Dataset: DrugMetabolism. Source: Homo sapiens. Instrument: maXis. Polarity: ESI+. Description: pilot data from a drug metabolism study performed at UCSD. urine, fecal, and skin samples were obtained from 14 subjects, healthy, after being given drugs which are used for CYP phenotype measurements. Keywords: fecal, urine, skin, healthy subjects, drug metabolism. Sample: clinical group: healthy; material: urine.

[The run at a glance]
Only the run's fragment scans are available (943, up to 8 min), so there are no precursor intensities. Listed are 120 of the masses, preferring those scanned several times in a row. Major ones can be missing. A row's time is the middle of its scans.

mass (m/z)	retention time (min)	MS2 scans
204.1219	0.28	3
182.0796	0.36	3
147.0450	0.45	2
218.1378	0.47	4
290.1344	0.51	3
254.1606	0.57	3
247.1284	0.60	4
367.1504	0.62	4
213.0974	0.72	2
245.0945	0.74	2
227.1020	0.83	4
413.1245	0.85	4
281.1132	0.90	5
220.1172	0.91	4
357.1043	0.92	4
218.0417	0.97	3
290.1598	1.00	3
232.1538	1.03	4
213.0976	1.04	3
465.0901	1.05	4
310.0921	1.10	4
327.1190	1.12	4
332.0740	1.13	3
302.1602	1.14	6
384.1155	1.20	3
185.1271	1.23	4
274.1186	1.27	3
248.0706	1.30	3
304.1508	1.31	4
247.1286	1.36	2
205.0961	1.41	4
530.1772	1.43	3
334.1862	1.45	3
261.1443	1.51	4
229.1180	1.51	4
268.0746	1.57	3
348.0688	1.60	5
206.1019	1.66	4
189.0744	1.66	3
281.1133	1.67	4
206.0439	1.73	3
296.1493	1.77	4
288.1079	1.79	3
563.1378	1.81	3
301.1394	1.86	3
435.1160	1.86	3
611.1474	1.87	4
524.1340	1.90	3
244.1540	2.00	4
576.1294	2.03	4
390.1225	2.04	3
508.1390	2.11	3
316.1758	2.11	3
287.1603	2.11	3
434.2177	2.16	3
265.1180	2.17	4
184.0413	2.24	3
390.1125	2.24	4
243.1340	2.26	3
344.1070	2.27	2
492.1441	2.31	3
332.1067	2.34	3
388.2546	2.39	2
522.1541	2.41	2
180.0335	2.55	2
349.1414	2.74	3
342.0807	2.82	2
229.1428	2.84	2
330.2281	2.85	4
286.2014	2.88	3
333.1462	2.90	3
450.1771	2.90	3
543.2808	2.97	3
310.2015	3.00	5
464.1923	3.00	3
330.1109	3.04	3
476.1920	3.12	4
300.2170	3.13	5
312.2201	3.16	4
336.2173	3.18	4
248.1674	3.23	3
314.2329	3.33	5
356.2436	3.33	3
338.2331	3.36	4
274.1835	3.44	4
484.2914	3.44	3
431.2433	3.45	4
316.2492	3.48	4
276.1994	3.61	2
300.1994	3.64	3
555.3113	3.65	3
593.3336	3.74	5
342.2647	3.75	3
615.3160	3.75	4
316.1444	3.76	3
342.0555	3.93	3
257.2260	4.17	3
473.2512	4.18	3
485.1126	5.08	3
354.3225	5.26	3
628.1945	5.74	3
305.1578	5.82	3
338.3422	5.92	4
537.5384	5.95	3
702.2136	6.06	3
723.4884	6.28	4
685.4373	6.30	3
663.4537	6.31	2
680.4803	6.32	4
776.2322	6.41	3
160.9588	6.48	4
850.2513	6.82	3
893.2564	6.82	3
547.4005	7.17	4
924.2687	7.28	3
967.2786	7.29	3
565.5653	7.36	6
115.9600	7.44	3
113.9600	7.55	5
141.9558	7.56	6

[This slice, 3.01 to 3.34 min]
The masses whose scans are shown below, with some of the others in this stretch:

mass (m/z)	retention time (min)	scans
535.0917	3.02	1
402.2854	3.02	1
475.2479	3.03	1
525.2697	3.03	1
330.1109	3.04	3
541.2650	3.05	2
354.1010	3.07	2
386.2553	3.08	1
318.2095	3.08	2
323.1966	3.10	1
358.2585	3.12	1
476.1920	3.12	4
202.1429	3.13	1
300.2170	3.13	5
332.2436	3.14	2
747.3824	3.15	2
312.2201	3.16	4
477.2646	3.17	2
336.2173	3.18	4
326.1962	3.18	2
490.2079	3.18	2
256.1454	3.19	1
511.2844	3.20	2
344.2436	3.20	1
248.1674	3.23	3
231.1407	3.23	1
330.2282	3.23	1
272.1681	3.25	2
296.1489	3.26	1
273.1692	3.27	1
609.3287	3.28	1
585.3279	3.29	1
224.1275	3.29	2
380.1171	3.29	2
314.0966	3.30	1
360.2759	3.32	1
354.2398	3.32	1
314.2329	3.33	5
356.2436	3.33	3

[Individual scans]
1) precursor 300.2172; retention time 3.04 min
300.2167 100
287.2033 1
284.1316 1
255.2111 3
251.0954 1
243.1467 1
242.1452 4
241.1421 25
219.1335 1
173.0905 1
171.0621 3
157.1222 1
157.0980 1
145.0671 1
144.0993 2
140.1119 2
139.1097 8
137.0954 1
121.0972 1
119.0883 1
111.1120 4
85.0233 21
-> Tentative composition C16H30NO4+. This scan alone may not settle the call.

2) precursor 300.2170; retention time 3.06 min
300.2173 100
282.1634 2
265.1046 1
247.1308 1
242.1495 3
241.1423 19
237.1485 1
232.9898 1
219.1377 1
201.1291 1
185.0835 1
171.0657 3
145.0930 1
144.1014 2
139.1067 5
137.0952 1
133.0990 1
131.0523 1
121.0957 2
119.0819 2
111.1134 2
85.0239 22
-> Composition C16H30NO4+; not identified further.

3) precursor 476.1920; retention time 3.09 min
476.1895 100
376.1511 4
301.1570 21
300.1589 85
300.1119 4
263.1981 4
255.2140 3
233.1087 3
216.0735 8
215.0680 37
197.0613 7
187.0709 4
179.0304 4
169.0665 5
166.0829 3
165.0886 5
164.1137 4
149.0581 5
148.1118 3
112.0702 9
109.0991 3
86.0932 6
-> C24H30NO9+; most likely C24H29NO9 as [M+H]+. No structure assigned. This scan alone may not settle the call.
Assigned peaks: 300.1589 C18H22NO3+ (C6H8O6 lost); 301.1570 C22H21O+; 376.1511 C23H22NO4+; 476.1895 C24H30NO9+ precursor

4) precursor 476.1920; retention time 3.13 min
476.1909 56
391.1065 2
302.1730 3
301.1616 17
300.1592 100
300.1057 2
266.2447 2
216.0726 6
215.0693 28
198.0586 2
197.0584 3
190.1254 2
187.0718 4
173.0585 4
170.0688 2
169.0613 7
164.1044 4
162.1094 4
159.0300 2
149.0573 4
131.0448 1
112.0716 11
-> Tentative composition C24H30NO9+. This scan alone may not settle the call.
Assigned peaks: 215.0693 C13H11O3+; 300.1592 C18H22NO3+ (C6H8O6 lost); 476.1909 C24H30NO9+ precursor

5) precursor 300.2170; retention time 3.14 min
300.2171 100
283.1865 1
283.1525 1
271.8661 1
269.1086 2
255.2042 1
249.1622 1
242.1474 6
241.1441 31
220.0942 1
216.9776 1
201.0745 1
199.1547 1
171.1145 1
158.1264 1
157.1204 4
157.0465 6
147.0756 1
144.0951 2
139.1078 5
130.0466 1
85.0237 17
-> Tentative composition C16H30NO4+. This scan alone may not settle the call.

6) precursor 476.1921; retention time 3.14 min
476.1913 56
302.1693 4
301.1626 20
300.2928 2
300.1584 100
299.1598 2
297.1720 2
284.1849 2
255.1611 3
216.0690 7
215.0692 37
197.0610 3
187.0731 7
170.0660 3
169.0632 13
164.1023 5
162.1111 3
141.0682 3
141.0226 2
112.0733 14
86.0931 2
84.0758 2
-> C24H30NO9+; most likely C24H29NO9 as [M+H]+. No structure assigned.
Assigned peaks: 169.0632 C12H9O+; 215.0692 C13H11O3+; 300.1584 C18H22NO3+ (C6H8O6 lost); 476.1913 C24H30NO9+ precursor

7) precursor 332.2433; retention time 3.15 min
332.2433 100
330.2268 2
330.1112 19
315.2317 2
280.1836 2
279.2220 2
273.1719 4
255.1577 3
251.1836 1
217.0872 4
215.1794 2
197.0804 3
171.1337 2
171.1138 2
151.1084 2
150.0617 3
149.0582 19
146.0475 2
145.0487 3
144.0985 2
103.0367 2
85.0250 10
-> Tentative composition C17H34NO5+. This ion alone may not settle the call.

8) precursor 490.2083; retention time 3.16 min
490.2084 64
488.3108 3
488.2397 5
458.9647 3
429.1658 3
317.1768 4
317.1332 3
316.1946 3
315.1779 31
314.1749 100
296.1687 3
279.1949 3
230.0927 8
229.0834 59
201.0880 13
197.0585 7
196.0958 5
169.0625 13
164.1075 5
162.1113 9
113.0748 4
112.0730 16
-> Tentative composition C25H32NO9+. This scan alone may not settle the call.

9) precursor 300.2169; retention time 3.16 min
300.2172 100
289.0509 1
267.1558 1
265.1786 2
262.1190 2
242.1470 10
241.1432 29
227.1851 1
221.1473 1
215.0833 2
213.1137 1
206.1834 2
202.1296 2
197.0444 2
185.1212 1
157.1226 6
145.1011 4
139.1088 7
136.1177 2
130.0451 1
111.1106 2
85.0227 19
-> Composition C16H30NO4+; not identified further.
Assigned peaks: 145.1011 C11H13+; 157.1226 C9H17O2+ (C7H13NO2 lost); 241.1432 C13H21O4+ (C3H9N lost); 265.1786 C16H25O3+ (H2O + NH3 lost); 300.2172 C16H30NO4+ precursor

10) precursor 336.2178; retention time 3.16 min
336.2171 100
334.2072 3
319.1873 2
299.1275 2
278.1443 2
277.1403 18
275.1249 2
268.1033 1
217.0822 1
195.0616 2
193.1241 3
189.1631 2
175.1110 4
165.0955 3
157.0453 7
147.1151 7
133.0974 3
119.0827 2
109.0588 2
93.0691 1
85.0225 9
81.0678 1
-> Composition C19H30NO4+; not identified further. This scan alone may not settle the call.

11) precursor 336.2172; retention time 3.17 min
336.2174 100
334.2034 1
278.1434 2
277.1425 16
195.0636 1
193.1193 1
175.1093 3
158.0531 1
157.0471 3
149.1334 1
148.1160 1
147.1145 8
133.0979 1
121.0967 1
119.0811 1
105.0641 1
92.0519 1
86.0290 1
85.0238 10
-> Tentative composition C19H30NO4+. This scan alone may not settle the call.

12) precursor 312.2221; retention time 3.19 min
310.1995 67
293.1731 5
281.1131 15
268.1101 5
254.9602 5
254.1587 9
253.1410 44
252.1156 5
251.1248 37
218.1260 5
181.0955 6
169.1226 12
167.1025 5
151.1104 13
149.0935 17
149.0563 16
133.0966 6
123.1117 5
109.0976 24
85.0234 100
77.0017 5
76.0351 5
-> Small ions: 133.0966 C5H13N2O2+.

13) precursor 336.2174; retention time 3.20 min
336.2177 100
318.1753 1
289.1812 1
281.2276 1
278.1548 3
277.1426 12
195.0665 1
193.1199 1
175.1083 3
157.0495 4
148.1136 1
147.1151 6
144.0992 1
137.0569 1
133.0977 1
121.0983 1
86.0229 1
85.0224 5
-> Composition C19H30NO4+; not identified further. This scan alone may not settle the call.

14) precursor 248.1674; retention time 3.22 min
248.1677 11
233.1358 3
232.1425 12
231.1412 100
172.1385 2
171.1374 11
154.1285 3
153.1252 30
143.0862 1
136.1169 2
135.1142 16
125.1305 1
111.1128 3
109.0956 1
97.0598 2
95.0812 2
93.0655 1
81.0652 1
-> Tentative composition C12H26NO2S+. This ion alone may not settle the call.
Assigned peaks: 171.1374 C10H19O2+ (C2H7NS lost); 231.1412 C12H23O2S+ (NH3 lost); 248.1677 C12H26NO2S+ precursor

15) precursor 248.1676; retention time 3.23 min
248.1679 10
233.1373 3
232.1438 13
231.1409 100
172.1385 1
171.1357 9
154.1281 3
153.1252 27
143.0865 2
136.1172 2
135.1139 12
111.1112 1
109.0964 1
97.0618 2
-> Tentative composition C12H26NO2S+. This ion alone may not settle the call.
Assigned peaks: 231.1409 C12H23O2S+ (NH3 lost); 248.1679 C12H26NO2S+ precursor

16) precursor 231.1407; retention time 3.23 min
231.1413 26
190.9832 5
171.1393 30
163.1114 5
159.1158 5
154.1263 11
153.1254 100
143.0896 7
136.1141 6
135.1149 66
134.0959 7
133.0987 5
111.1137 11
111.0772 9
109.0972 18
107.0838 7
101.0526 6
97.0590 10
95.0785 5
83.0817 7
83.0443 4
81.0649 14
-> Tentative composition C12H23O2S+. This scan alone may not settle the call. Some main peaks are unassigned, so the spectrum may be mixed.

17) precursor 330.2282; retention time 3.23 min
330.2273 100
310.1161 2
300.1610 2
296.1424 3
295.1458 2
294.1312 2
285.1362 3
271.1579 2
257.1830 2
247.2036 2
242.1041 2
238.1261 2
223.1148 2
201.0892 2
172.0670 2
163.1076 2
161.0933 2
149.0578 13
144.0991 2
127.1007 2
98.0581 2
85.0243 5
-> Tentative composition C17H32NO5+. This scan alone may not settle the call.

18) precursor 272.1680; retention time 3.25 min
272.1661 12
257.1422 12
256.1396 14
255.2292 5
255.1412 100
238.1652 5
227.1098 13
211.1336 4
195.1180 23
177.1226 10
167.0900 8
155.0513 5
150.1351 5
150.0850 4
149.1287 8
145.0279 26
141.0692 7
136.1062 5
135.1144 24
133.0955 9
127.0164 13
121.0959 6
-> Tentative composition C14H26NO2S+.
Assigned peaks: 141.0692 C11H9+; 155.0513 C8H11OS+ (C6H15NO lost); 227.1098 C12H19O2S+ (C2H7N lost); 255.1412 C14H23O2S+ (NH3 lost); 272.1661 C14H26NO2S+ precursor

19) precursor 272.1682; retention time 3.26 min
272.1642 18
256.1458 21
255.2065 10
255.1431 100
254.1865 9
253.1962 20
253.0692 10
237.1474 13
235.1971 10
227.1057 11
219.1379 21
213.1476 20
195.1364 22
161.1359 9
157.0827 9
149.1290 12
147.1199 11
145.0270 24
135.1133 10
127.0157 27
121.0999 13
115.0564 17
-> Small ions: 121.0999 C9H13+.

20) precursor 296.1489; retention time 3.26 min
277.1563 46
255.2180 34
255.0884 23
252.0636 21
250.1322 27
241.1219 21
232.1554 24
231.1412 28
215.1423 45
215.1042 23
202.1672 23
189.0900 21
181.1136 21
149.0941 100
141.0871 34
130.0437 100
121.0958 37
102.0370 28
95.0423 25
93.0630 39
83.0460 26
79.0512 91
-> Small ions: 121.0958 C4H13N2O2+.

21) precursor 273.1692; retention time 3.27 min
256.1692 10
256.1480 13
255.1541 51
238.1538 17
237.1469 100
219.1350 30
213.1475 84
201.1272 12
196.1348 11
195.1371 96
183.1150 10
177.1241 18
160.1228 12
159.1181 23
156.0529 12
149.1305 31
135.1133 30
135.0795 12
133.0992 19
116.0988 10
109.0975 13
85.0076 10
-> Mass differences fit 2 H2O to 237.1469, C2H4O2 to 213.1475. Ranked ion formulas (unconfirmed): C14H25O5+ 0.26.

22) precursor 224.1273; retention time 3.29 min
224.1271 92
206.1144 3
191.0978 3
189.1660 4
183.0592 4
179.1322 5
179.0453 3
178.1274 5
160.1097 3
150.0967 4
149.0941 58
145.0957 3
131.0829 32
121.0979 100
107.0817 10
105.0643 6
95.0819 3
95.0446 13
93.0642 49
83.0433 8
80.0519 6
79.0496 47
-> Composition C12H18NO3+; not identified further. This scan alone may not settle the call. Some main peaks are unassigned, so the spectrum may be mixed.

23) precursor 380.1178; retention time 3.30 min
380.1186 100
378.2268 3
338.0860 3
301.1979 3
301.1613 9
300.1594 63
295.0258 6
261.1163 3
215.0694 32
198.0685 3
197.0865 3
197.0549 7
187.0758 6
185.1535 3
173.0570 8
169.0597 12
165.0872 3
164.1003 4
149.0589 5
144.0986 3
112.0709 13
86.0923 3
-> Mass differences fit SO3 to 300.1594. Small ions: 169.0597 C7H9N2O3+.

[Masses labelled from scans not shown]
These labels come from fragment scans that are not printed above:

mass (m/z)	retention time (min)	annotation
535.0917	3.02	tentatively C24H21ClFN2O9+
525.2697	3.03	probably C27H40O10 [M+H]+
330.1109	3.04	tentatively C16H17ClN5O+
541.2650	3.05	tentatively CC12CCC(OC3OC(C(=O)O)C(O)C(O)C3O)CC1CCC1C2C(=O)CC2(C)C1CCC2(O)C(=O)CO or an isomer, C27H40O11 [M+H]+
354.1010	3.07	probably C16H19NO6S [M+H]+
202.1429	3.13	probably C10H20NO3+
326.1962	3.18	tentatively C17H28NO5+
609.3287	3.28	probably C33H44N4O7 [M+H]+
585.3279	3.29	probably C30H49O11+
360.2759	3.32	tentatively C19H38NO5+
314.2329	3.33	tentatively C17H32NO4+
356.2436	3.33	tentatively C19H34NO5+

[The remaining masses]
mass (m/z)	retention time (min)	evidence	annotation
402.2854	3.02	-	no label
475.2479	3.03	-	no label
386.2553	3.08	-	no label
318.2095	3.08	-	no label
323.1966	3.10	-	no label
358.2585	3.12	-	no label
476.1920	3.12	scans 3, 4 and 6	probably C24H29NO9 [M+H]+
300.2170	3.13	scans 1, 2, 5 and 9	tentatively C16H30NO4+
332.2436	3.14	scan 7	tentatively C17H34NO5+
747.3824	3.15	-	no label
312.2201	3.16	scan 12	no label
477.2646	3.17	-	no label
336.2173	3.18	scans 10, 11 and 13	probably C19H30NO4+
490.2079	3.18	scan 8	tentatively C25H32NO9+
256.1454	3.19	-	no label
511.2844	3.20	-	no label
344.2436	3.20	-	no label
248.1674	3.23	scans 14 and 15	tentatively C12H26NO2S+
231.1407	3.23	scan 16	tentatively C12H23O2S+ (the spectrum may be mixed)
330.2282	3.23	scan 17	tentatively C17H32NO5+
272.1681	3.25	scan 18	tentatively C14H26NO2S+
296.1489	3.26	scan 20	no label
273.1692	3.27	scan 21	no label
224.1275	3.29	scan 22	probably C12H18NO3+ (the spectrum may be mixed)
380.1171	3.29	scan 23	no label
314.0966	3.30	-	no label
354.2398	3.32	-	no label